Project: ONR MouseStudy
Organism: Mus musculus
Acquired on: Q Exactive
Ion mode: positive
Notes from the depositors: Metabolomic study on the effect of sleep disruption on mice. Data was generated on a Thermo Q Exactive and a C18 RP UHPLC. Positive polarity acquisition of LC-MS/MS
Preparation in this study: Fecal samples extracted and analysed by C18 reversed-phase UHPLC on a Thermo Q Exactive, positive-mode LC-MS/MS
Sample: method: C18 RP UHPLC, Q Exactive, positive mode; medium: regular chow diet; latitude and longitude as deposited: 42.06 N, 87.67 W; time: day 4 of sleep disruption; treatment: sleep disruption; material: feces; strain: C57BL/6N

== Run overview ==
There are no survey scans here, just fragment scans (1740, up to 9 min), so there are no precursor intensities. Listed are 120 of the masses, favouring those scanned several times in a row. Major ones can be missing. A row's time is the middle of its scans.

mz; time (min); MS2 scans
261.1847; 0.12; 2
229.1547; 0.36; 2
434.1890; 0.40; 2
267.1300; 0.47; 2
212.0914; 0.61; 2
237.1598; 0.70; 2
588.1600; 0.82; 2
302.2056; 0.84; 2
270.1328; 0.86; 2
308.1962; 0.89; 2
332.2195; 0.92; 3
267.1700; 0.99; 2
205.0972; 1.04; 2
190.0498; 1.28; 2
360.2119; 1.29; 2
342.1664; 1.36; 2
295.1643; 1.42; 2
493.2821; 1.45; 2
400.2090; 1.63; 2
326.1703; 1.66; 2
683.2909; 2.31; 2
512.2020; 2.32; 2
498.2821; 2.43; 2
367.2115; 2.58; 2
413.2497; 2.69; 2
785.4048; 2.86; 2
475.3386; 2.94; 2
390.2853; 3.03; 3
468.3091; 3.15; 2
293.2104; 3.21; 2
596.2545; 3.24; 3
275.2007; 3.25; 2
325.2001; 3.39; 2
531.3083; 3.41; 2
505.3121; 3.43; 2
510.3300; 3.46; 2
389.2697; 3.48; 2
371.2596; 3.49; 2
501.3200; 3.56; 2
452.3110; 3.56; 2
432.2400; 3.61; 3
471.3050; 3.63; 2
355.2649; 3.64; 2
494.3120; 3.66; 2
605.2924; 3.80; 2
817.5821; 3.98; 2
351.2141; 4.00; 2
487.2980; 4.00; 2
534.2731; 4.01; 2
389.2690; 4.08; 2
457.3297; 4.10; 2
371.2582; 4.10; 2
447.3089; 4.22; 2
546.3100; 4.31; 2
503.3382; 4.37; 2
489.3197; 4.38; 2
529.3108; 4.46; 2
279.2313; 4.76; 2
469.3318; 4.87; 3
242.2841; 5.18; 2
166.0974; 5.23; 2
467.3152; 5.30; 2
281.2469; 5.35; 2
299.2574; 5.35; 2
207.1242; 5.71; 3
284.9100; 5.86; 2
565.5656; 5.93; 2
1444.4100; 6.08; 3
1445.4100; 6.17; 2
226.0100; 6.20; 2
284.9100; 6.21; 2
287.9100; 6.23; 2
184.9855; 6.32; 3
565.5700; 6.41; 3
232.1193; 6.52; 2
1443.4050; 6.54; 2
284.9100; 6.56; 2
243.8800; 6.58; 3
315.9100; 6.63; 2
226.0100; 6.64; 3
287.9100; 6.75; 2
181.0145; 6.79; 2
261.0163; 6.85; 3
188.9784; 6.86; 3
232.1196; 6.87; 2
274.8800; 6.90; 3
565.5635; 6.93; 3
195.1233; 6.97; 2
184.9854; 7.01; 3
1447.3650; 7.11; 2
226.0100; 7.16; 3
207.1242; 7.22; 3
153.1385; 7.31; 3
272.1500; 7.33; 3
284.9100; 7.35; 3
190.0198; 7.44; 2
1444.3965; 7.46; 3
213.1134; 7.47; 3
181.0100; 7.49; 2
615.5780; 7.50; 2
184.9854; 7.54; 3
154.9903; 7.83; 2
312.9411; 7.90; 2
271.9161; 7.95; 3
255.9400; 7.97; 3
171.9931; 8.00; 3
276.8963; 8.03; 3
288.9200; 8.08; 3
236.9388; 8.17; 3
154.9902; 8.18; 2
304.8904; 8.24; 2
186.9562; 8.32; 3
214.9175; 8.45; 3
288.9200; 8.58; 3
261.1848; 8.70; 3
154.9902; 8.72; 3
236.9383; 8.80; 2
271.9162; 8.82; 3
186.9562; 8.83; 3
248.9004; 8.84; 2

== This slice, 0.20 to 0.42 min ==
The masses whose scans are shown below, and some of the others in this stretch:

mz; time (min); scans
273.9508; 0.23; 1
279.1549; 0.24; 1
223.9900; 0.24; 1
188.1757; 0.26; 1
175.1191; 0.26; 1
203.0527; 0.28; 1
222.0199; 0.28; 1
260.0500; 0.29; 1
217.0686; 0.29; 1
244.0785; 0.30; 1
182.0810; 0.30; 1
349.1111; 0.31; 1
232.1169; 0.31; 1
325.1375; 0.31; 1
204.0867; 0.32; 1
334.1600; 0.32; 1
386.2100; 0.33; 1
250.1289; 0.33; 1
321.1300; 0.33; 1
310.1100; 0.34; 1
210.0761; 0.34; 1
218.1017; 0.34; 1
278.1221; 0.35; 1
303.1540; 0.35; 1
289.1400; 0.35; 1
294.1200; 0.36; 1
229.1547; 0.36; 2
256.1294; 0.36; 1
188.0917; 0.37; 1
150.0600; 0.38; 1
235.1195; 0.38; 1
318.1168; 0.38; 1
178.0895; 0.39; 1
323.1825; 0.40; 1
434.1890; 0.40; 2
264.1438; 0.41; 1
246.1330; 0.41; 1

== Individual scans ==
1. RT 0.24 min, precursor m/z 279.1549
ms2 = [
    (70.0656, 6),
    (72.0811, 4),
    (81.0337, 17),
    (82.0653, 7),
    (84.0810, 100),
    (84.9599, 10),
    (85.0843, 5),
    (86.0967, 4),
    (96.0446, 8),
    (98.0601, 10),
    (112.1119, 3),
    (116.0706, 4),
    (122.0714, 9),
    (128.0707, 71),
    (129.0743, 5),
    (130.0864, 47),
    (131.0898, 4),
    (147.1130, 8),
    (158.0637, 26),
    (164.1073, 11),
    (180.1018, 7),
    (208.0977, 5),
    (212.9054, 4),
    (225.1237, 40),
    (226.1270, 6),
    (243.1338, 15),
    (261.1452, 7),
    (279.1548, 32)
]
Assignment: Likely formula C11H22N2O6 ([M+H]+, ion C11H23N2O6+). Confidence 0.98. Likely class: Carboxylic acids and derivatives.
Fragment ions:
  70.0656 C4H8N+
  81.0337 C5H5O+
  82.0653 C5H8N+
  84.0810 C5H10N+
  86.0967 C5H12N+
  96.0446 C5H6NO+
  98.0601 C5H8NO+
  116.0706 C5H10NO2+
  128.0707 C6H10NO2+
  130.0864 C6H12NO2+
  147.1130 C6H15N2O2+
  164.1073 C10H14NO+
  180.1018 C10H14NO2+
  208.0977 C11H14NO3+
  225.1237 C11H17N2O3+
  243.1338 C11H19N2O4+
  261.1452 C11H21N2O5+
  279.1548 C11H23N2O6+ precursor
Ranked candidates for C11H22N2O6 [M+H]+:
  NC(CCCCNCC(=O)C(O)C(O)CO)C(=O)O: 40%
  NC(CCCCNCC1(O)OCC(O)C1O)C(=O)O: 23%
  something else: 37%

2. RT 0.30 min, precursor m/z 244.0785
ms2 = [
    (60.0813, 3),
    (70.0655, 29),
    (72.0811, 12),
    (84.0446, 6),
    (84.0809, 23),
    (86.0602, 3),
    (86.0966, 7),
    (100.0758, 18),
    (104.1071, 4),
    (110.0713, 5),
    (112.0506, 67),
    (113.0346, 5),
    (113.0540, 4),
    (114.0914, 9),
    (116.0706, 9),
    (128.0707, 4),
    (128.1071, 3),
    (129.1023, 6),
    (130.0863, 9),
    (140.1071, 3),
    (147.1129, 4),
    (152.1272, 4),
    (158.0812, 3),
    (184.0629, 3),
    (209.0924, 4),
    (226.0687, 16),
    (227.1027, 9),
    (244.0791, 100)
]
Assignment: Likely formula C8H15NO6 ([M+Na]+, ion C8H15NNaO6+). Confidence 0.94. Likely class: Organooxygen compounds.
Fragment ions:
  60.0813 C3H10N+
  70.0655 C4H8N+
  72.0811 C4H10N+
  84.0446 C4H6NO+
  84.0809 C5H10N+
  86.0602 C4H8NO+
  86.0966 C5H12N+
  100.0758 C5H10NO+
  104.1071 C5H14NO+
  114.0914 C6H12NO+
  116.0706 C5H10NO2+
  128.0707 C6H10NO2+
  130.0863 C6H12NO2+
  158.0812 C7H12NO3+
  226.0687 C8H13NNaO5+
  244.0791 C8H15NNaO6+ precursor
Ranked candidates for C8H15NO6 [M+Na]+:
  N-acetylglucosamine, CC(=O)NC1C(O)OC(CO)C(O)C1O: 46%
  N-Acetyl-D-Mannosamine, CC(=O)NC(C=O)C(O)C(O)C(O)CO: 7%
  CN(C=O)C1C(O)OC(CO)C(O)C1O: 7%
  something else: 40%

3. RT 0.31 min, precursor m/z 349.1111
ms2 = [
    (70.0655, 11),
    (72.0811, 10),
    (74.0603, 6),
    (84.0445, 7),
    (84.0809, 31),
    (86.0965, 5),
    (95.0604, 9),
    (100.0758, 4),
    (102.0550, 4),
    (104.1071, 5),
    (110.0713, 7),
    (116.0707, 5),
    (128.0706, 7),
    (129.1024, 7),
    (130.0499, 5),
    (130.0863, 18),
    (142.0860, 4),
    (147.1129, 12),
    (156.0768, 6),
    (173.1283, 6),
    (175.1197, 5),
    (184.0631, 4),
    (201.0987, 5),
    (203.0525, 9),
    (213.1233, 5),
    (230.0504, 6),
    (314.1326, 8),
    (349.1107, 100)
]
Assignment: Precursor loses C6H10O4 to 203.0525. Low-mass fragments fit 156.0768 C6H10N3O2+, 147.1129 C6H15N2O2+, 130.0863 C6H12NO2+, 130.0499 C5H8NO3+, 129.1024 C6H13N2O+, 116.0707 C5H10NO2+, 110.0713 C5H8N3+, 104.1071 C5H14NO+, 102.0550 C4H8NO2+, 100.0758 C5H10NO+, 95.0604 C5H7N2+, 86.0965 C5H12N+, 84.0809 C5H10N+, 84.0445 C4H6NO+, 74.0603 C3H8NO+, 72.0811 C4H10N+, 70.0655 C4H8N+.

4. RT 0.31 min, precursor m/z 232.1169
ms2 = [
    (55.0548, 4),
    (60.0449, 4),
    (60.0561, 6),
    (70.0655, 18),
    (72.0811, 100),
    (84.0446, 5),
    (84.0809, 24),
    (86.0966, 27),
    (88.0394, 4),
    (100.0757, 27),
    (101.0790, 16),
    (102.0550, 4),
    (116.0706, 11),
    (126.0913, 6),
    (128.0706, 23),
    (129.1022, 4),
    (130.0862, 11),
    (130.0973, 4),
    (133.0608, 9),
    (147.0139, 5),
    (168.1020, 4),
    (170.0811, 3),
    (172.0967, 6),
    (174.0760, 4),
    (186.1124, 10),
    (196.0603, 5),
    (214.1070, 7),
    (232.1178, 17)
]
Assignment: Likely formula C10H17NO5 ([M+H]+, ion C10H18NO5+). Confidence 0.81. Likely class: Carboxylic acids and derivatives.
Fragment ions:
  55.0548 C4H7+
  70.0655 C4H8N+
  72.0811 C4H10N+
  84.0446 C4H6NO+
  84.0809 C5H10N+
  86.0966 C5H12N+
  88.0394 C3H6NO2+
  100.0757 C5H10NO+
  116.0706 C5H10NO2+
  126.0913 C7H12NO+
  128.0706 C6H10NO2+
  130.0862 C6H12NO2+
  172.0967 C8H14NO3+
  186.1124 C9H16NO3+
  214.1070 C10H16NO4+
  232.1178 C10H18NO5+ precursor

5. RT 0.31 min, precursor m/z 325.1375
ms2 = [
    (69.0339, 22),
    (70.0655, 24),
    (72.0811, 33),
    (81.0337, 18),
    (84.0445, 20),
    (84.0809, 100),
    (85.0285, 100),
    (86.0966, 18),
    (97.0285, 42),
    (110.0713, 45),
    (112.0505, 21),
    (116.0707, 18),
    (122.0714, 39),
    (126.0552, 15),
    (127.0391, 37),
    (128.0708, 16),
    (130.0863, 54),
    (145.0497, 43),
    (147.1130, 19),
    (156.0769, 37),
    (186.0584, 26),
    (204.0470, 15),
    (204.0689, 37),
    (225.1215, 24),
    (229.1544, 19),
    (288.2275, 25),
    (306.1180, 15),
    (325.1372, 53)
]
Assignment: Tentatively Mycosporine glutaminol, COC1=C(NC(CO)CCC(N)=O)CC(O)(CO)CC1=O (C13H22N2O6, [M+Na]+). Confidence 0.55. Likely class: Carboxylic acids and derivatives. This ion alone may not settle the call.
Fragment ions:
  69.0339 C4H5O+
  70.0655 C4H8N+
  72.0811 C4H10N+
  81.0337 C5H5O+
  84.0445 C4H6NO+
  84.0809 C5H10N+
  85.0285 C4H5O2+
  86.0966 C5H12N+
  97.0285 C5H5O2+
  116.0707 C5H10NO2+
  126.0552 C6H8NO2+
  127.0391 C6H7O3+
  128.0708 C6H10NO2+
  130.0863 C6H12NO2+
  145.0497 C6H9O4+
  147.1130 C6H15N2O2+
  204.0470 C5H11NNaO6+
  225.1215 C9H18N2NaO3+
  229.1544 C11H21N2O3+
  325.1372 C13H22N2NaO6+ precursor

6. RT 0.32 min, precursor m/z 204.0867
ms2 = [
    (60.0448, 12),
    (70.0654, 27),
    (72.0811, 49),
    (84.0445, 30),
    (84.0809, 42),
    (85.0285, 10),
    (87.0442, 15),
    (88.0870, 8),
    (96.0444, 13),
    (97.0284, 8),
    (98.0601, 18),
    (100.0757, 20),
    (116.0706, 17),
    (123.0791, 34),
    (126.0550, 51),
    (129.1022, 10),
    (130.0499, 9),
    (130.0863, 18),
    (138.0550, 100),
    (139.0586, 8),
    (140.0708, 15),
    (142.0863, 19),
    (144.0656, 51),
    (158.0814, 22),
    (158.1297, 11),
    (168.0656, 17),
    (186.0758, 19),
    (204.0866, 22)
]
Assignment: Likely N-acetylglucosamine, CC(=O)NC1C(O)OC(CO)C(O)C1O or a close isomer (C8H15NO6, [M+H-H2O]+). Confidence 0.73. Likely class: Organooxygen compounds.
Fragment ions:
  60.0448 C2H6NO+
  70.0654 C4H8N+
  72.0811 C4H10N+
  84.0445 C4H6NO+
  84.0809 C5H10N+
  85.0285 C4H5O2+
  87.0442 C4H7O2+
  96.0444 C5H6NO+
  97.0284 C5H5O2+
  98.0601 C5H8NO+
  100.0757 C5H10NO+
  116.0706 C5H10NO2+
  126.0550 C6H8NO2+
  130.0499 C5H8NO3+
  130.0863 C6H12NO2+
  138.0550 C7H8NO2+
  140.0708 C7H10NO2+
  142.0863 C7H12NO2+
  144.0656 C6H10NO3+
  158.0814 C7H12NO3+
  168.0656 C8H10NO3+
  186.0758 C8H12NO4+
  204.0866 C8H14NO5+ precursor
Ranked candidates for C8H15NO6 [M+H-H2O]+:
  N-acetylglucosamine, CC(=O)NC1C(O)OC(CO)C(O)C1O: 43%
  N-Acetyl-D-Mannosamine, CC(=O)NC(C=O)C(O)C(O)C(O)CO: 5%
  CC(=O)NC1C(O)C(O)OC(CO)C1O: 4%
  something else: 48%

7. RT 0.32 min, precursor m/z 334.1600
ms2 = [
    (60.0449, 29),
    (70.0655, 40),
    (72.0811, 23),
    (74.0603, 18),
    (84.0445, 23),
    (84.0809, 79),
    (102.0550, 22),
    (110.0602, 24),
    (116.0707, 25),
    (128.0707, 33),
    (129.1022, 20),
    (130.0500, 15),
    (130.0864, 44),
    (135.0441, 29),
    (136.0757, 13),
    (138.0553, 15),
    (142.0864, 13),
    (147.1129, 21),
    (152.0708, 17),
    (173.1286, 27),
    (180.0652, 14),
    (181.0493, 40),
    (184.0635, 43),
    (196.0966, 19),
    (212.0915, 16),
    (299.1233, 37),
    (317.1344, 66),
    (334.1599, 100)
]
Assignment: Tentative composition C13H24N3O7+. Confidence 0.55.
Fragment ions:
  60.0449 C2H6NO+
  70.0655 C4H8N+
  72.0811 C4H10N+
  74.0603 C3H8NO+
  84.0445 C4H6NO+
  84.0809 C5H10N+
  102.0550 C4H8NO2+
  110.0602 C6H8NO+
  116.0707 C5H10NO2+
  128.0707 C6H10NO2+
  129.1022 C6H13N2O+
  130.0500 C5H8NO3+
  130.0864 C6H12NO2+
  135.0441 C8H7O2+
  136.0757 C8H10NO+
  138.0553 C7H8NO2+
  142.0864 C7H12NO2+
  147.1129 C6H15N2O2+
  152.0708 C8H10NO2+
  173.1286 C8H17N2O2+
  180.0652 C9H10NO3+
  181.0493 C9H9O4+
  184.0635 C11H8N2O+•
  196.0966 C10H14NO3+
  212.0915 C10H14NO4+
  299.1233 C13H19N2O6+
  317.1344 C13H21N2O7+
  334.1599 C13H24N3O7+ precursor

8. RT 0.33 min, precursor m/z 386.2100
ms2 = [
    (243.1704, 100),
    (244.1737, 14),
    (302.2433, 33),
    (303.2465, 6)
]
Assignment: Ranked ion formulas (unconfirmed): C18H32N3O4S+, score 0.31.

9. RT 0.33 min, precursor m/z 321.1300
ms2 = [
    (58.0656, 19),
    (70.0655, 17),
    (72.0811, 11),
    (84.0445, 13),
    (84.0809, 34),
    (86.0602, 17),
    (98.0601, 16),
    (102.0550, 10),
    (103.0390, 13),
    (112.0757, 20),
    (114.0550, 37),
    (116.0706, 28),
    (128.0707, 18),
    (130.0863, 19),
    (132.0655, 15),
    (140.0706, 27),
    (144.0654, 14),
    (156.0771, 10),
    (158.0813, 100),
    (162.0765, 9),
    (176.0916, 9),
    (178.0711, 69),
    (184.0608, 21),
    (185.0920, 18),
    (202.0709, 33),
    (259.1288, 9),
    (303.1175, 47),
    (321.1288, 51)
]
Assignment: Likely formula C12H20N2O8 ([M+H]+, ion C12H21N2O8+). Confidence 0.97. Likely class: Carboxylic acids and derivatives.
Fragment ions:
  58.0656 C3H8N+
  70.0655 C4H8N+
  72.0811 C4H10N+
  84.0445 C4H6NO+
  84.0809 C5H10N+
  86.0602 C4H8NO+
  98.0601 C5H8NO+
  102.0550 C4H8NO2+
  103.0390 C4H7O3+
  112.0757 C6H10NO+
  114.0550 C5H8NO2+
  116.0706 C5H10NO2+
  128.0707 C6H10NO2+
  130.0863 C6H12NO2+
  132.0655 C5H10NO3+
  140.0706 C7H10NO2+
  144.0654 C6H10NO3+
  158.0813 C7H12NO3+
  162.0765 C6H12NO4+
  176.0916 C7H14NO4+
  178.0711 C6H12NO5+
  184.0608 C8H10NO4+
  185.0920 C8H13N2O3+
  202.0709 C8H12NO5+
  259.1288 C11H19N2O5+
  303.1175 C12H19N2O7+
  321.1288 C12H21N2O8+ precursor
Ranked candidates for C12H20N2O8 [M+H]+:
  Mugineic acid, O=C(O)C(O)CCNC(C(=O)O)C(O)CN1CCC1C(=O)O: 41%
  3-epi-3-hydroxy-2'-deoxymugineic acid, O=C(O)C(O)CCNC(CCN1CC(O)C1C(=O)O)C(=O)O: 14%
  something else: 45%

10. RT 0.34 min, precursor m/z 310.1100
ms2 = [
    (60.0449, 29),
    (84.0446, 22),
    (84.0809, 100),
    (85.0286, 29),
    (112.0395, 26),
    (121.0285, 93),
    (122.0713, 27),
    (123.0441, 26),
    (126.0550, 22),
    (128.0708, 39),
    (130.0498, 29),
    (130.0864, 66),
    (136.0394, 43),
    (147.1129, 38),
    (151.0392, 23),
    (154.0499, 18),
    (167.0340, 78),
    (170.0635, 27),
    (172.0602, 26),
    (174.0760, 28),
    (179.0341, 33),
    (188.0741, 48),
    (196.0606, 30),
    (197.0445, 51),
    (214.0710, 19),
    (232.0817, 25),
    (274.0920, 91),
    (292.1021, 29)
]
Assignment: Low-mass fragments fit 154.0499 C7H8NO3+, 130.0864 C6H12NO2+, 130.0498 C5H8NO3+, 128.0708 C6H10NO2+, 126.0550 C6H8NO2+, 123.0441 C7H7O2+, 112.0395 C5H6NO2+, 85.0286 C4H5O2+, 84.0809 C5H10N+, 84.0446 C4H6NO+, 60.0449 C2H6NO+.

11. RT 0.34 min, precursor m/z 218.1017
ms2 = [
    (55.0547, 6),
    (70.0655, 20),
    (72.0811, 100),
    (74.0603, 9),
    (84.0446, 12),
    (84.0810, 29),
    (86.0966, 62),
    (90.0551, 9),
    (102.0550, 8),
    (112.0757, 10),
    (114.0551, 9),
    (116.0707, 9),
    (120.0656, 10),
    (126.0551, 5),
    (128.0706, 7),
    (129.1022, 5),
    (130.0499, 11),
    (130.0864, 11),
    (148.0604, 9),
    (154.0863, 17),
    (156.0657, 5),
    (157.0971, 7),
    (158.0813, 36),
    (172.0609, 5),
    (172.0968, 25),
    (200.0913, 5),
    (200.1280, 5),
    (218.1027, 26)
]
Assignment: Likely formula C9H15NO5 ([M+H]+, ion C9H16NO5+). Confidence 0.96. Likely class: Carboxylic acids and derivatives.
Fragment ions:
  55.0547 C4H7+
  70.0655 C4H8N+
  72.0811 C4H10N+
  74.0603 C3H8NO+
  84.0446 C4H6NO+
  84.0810 C5H10N+
  86.0966 C5H12N+
  90.0551 C3H8NO2+
  102.0550 C4H8NO2+
  112.0757 C6H10NO+
  114.0551 C5H8NO2+
  116.0707 C5H10NO2+
  120.0656 C4H10NO3+
  126.0551 C6H8NO2+
  128.0706 C6H10NO2+
  130.0499 C5H8NO3+
  130.0864 C6H12NO2+
  148.0604 C5H10NO4+
  154.0863 C8H12NO2+
  156.0657 C7H10NO3+
  158.0813 C7H12NO3+
  172.0609 C7H10NO4+
  172.0968 C8H14NO3+
  200.0913 C9H14NO4+
  218.1027 C9H16NO5+ precursor

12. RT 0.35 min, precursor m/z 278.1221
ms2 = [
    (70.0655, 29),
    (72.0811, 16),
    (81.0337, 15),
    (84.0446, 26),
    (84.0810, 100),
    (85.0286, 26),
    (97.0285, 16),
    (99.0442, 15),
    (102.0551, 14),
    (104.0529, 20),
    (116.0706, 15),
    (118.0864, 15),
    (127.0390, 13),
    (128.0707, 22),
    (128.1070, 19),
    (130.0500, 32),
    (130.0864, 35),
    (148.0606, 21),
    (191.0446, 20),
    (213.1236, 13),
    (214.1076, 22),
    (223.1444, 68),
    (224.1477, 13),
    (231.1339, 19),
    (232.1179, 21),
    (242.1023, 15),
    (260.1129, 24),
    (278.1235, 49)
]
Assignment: Tentative composition C11H20NO7+. Confidence 0.77.
Fragment ions:
  70.0655 C4H8N+
  72.0811 C4H10N+
  81.0337 C5H5O+
  84.0446 C4H6NO+
  84.0810 C5H10N+
  85.0286 C4H5O2+
  97.0285 C5H5O2+
  99.0442 C5H7O2+
  102.0551 C4H8NO2+
  116.0706 C5H10NO2+
  118.0864 C5H12NO2+
  127.0390 C6H7O3+
  128.0707 C6H10NO2+
  128.1070 C7H14NO+
  130.0500 C5H8NO3+
  130.0864 C6H12NO2+
  148.0606 C5H10NO4+
  214.1076 C10H16NO4+
  232.1179 C10H18NO5+
  242.1023 C11H16NO5+
  260.1129 C11H18NO6+
  278.1235 C11H20NO7+ precursor

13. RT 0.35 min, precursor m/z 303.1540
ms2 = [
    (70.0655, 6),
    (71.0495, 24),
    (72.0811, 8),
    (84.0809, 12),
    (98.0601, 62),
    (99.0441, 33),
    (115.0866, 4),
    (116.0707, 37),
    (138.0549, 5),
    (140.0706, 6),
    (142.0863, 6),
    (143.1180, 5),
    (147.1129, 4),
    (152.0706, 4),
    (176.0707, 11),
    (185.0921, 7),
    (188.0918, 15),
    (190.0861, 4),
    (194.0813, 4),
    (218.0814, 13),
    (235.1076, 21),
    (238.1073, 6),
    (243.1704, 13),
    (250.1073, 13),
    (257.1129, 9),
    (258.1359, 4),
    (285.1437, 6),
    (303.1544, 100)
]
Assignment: Tentatively Mycosporine glutaminol, COC1=C(NC(CO)CCC(N)=O)CC(O)(CO)CC1=O (C13H22N2O6, [M+H]+). Confidence 0.61. Likely class: Carboxylic acids and derivatives.
Fragment ions:
  70.0655 C4H8N+
  71.0495 C4H7O+
  72.0811 C4H10N+
  84.0809 C5H10N+
  98.0601 C5H8NO+
  99.0441 C5H7O2+
  115.0866 C5H11N2O+
  116.0707 C5H10NO2+
  138.0549 C7H8NO2+
  140.0706 C7H10NO2+
  142.0863 C7H12NO2+
  143.1180 C7H15N2O+
  147.1129 C6H15N2O2+
  152.0706 C8H10NO2+
  176.0707 C10H10NO2+
  185.0921 C8H13N2O3+
  188.0918 C8H14NO4+
  190.0861 C11H12NO2+
  194.0813 C10H12NO3+
  218.0814 C12H12NO3+
  235.1076 C12H15N2O3+
  238.1073 C12H16NO4+
  250.1073 C13H16NO4+
  257.1129 C11H17N2O5+
  285.1437 C13H21N2O5+
  303.1544 C13H23N2O6+ precursor
Ranked candidates for C13H22N2O6 [M+H]+:
  Mycosporine glutaminol, COC1=C(NC(CO)CCC(N)=O)CC(O)(CO)CC1=O: 61%
  Mycosporine-ornithine, COC1=C(NCCCC(N)C(=O)O)CC(O)(CO)CC1=O: 7%
  something else: 32%

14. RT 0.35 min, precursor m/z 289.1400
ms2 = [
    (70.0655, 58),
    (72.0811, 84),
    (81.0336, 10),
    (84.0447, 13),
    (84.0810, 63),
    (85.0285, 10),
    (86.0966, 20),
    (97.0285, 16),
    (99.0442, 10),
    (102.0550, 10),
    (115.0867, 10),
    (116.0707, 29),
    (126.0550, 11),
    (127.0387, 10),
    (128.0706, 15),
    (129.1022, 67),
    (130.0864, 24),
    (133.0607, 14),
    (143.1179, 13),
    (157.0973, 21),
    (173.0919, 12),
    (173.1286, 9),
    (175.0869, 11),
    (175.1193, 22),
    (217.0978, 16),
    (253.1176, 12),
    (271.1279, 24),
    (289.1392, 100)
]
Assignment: Ion C12H21N2O6+; neutral C12H20N2O6, RDBE 4; structure open.
Fragment ions:
  70.0655 C4H8N+
  72.0811 C4H10N+
  81.0336 C5H5O+
  84.0447 C4H6NO+
  84.0810 C5H10N+
  85.0285 C4H5O2+
  86.0966 C5H12N+
  97.0285 C5H5O2+
  99.0442 C5H7O2+
  102.0550 C4H8NO2+
  115.0867 C5H11N2O+
  116.0707 C5H10NO2+
  126.0550 C6H8NO2+
  127.0387 C6H7O3+
  128.0706 C6H10NO2+
  129.1022 C6H13N2O+
  130.0864 C6H12NO2+
  133.0607 C4H9N2O3+
  143.1179 C7H15N2O+
  157.0973 C7H13N2O2+
  173.0919 C7H13N2O3+
  173.1286 C8H17N2O2+
  175.0869 C10H11N2O+
  217.0978 C12H13N2O2+
  253.1176 C12H17N2O4+
  271.1279 C12H19N2O5+
  289.1392 C12H21N2O6+ precursor

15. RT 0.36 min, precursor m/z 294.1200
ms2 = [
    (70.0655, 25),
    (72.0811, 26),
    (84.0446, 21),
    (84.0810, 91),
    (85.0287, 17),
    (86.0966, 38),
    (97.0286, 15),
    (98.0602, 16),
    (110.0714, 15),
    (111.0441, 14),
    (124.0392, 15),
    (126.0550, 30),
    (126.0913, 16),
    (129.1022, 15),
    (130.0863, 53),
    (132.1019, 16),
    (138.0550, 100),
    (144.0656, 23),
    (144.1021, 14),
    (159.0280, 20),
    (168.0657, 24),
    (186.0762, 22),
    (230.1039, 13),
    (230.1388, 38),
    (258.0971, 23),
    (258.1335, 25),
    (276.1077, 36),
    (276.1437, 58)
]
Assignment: Likely formula C11H19NO8 ([M+H]+, ion C11H20NO8+). Confidence 0.71.
Fragment ions:
  70.0655 C4H8N+
  72.0811 C4H10N+
  84.0446 C4H6NO+
  84.0810 C5H10N+
  85.0287 C4H5O2+
  86.0966 C5H12N+
  97.0286 C5H5O2+
  98.0602 C5H8NO+
  111.0441 C6H7O2+
  124.0392 C6H6NO2+
  126.0550 C6H8NO2+
  126.0913 C7H12NO+
  130.0863 C6H12NO2+
  132.1019 C6H14NO2+
  138.0550 C7H8NO2+
  144.0656 C6H10NO3+
  144.1021 C7H14NO2+
  159.0280 C6H7O5+
  168.0657 C8H10NO3+
  186.0762 C8H12NO4+
  258.0971 C11H16NO6+
  276.1077 C11H18NO7+
Ranked candidates for C11H19NO8 [M+H]+:
  N-Acetylmuramic acid, CC(=O)NC(C=O)C(OC(C)C(=O)O)C(O)C(O)CO: 29%
  something else: 71%

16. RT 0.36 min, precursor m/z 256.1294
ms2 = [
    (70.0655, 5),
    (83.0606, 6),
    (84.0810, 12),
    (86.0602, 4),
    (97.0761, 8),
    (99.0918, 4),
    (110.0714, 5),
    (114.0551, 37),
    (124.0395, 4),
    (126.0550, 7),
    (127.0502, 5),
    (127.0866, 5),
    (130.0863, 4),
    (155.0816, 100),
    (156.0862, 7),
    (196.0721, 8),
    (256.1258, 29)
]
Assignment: The ion is C11H18N3O4+. Confidence 0.96. Likely class: Carboxylic acids and derivatives.
Fragment ions:
  70.0655 C4H8N+
  83.0606 C4H7N2+
  84.0810 C5H10N+
  86.0602 C4H8NO+
  97.0761 C5H9N2+
  110.0714 C5H8N3+
  114.0551 C5H8NO2+
  124.0395 C6H6NO2+
  126.0550 C6H8NO2+
  127.0502 C5H7N2O2+
  127.0866 C6H11N2O+
  155.0816 C7H11N2O2+
  196.0721 C8H10N3O3+

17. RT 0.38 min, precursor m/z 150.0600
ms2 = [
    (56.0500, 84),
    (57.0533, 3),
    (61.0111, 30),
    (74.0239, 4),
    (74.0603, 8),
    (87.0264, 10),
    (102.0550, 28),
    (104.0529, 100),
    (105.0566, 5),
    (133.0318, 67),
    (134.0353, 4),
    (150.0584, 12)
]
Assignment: Likely formula C5H11NO2S ([M+H]+, ion C5H12NO2S+). Confidence 0.86. Likely class: Carboxylic acids and derivatives.
Fragment ions:
  56.0500 C3H6N+
  61.0111 C2H5S+
  74.0239 C2H4NO2+
  74.0603 C3H8NO+
  87.0264 C4H7S+
  102.0550 C4H8NO2+
  104.0529 C4H10NS+
  133.0318 C5H9O2S+
  150.0584 C5H12NO2S+ precursor
Ranked candidates for C5H11NO2S [M+H]+:
  Methionine, CSCCC(N)C(=O)O: 15%
  something else: 85%

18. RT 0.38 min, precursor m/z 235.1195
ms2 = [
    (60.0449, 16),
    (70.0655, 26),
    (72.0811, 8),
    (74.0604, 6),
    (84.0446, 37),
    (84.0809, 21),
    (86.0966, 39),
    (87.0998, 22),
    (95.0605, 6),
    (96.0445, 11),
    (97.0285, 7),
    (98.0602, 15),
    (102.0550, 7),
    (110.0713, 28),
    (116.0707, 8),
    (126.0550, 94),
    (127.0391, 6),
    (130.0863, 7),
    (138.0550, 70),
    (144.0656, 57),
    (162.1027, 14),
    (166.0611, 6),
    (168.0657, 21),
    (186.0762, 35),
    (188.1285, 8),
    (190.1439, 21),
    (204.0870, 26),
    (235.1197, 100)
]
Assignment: Likely Cyclo(his-pro), O=C1C(Cc2cnc[nH]2)N=C(O)C2CCCN12 (C11H14N4O2, [M+H]+). Confidence 0.76.
Fragment ions:
  60.0449 C2H6NO+
  70.0655 C4H8N+ pyrrolinium (proline/pyrrolidine immonium)
  72.0811 C4H10N+
  74.0604 C3H8NO+
  84.0446 C4H6NO+
  84.0809 C5H10N+
  86.0966 C5H12N+
  95.0605 C5H7N2+
  96.0445 C5H6NO+
  97.0285 C5H5O2+
  98.0602 C5H8NO+
  102.0550 C4H8NO2+
  110.0713 C5H8N3+ histidine immonium
  116.0707 C5H10NO2+
  126.0550 C6H8NO2+
  130.0863 C6H12NO2+
  138.0550 C7H8NO2+
  162.1027 C9H12N3+
  166.0611 C7H8N3O2+
  235.1197 C11H15N4O2+ precursor
Ranked candidates for C11H14N4O2 [M+H]+:
  Cyclo(his-pro), O=C1C(Cc2cnc[nH]2)N=C(O)C2CCCN12: 76%
  something else: 24%

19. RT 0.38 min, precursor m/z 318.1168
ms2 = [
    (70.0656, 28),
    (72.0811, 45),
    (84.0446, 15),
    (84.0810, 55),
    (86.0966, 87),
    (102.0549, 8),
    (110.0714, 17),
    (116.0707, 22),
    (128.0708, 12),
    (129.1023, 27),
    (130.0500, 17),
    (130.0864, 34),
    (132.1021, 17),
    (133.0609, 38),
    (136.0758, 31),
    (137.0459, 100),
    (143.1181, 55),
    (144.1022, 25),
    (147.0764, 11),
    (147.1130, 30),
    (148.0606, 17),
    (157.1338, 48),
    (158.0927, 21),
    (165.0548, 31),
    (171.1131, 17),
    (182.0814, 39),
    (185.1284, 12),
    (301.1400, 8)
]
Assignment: Low-mass fragments fit 171.1131 C8H15N2O2+, 147.1130 C6H15N2O2+, 147.0764 C5H11N2O3+, 144.1022 C7H14NO2+, 143.1181 C7H15N2O+, 137.0459 C5H5N4O+, 136.0758 C8H10NO+, 132.1021 C6H14NO2+, 130.0864 C6H12NO2+, 130.0500 C5H8NO3+, 129.1023 C6H13N2O+, 128.0708 C6H10NO2+, 116.0707 C5H10NO2+, 102.0549 C4H8NO2+, 86.0966 C5H12N+, 84.0810 C5H10N+, 84.0446 C4H6NO+, 72.0811 C4H10N+, 70.0656 C4H8N+.

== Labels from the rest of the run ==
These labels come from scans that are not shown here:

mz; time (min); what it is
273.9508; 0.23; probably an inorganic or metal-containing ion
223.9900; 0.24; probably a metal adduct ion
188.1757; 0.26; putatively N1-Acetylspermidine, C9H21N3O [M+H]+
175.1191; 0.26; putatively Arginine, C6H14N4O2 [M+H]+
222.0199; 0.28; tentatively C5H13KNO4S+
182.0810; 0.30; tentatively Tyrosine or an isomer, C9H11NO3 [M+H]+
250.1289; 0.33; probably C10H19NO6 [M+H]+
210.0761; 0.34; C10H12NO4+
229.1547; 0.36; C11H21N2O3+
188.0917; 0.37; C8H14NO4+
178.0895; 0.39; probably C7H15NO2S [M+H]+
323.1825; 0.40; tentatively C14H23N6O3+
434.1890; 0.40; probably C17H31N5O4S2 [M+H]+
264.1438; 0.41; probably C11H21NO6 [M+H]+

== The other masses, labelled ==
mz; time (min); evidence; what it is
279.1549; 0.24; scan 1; probably C11H22N2O6 [M+H]+
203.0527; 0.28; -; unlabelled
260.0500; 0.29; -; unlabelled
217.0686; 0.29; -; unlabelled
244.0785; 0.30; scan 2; probably C8H15NO6 [M+Na]+
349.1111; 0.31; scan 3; unlabelled
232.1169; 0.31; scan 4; probably C10H17NO5 [M+H]+
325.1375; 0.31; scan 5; tentatively Mycosporine glutaminol, C13H22N2O6 [M+Na]+
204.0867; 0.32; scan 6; likely N-acetylglucosamine or an isomer, C8H15NO6 [M+H-H2O]+
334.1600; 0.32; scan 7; tentatively C13H24N3O7+
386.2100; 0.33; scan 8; unlabelled
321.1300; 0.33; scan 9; probably C12H20N2O8 [M+H]+
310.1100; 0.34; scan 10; unlabelled
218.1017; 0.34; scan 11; probably C9H15NO5 [M+H]+
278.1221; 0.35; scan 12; tentatively C11H20NO7+
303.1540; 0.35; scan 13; tentatively Mycosporine glutaminol, C13H22N2O6 [M+H]+
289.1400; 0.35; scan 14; C12H21N2O6+
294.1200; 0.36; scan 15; probably C11H19NO8 [M+H]+
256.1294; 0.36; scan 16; C11H18N3O4+
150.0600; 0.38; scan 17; probably C5H11NO2S [M+H]+
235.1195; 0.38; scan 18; likely Cyclo(his-pro), C11H14N4O2 [M+H]+
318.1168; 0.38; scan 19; unlabelled
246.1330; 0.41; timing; probably [M+H-H2O]+ of the molecule that gives 264.1438 (C11H21NO6)

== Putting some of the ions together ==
- At 0.41 min, 2 masses probably come from one molecule, C11H21NO6: 264.1438 [M+H]+ and 246.1330 [M+H-H2O]+.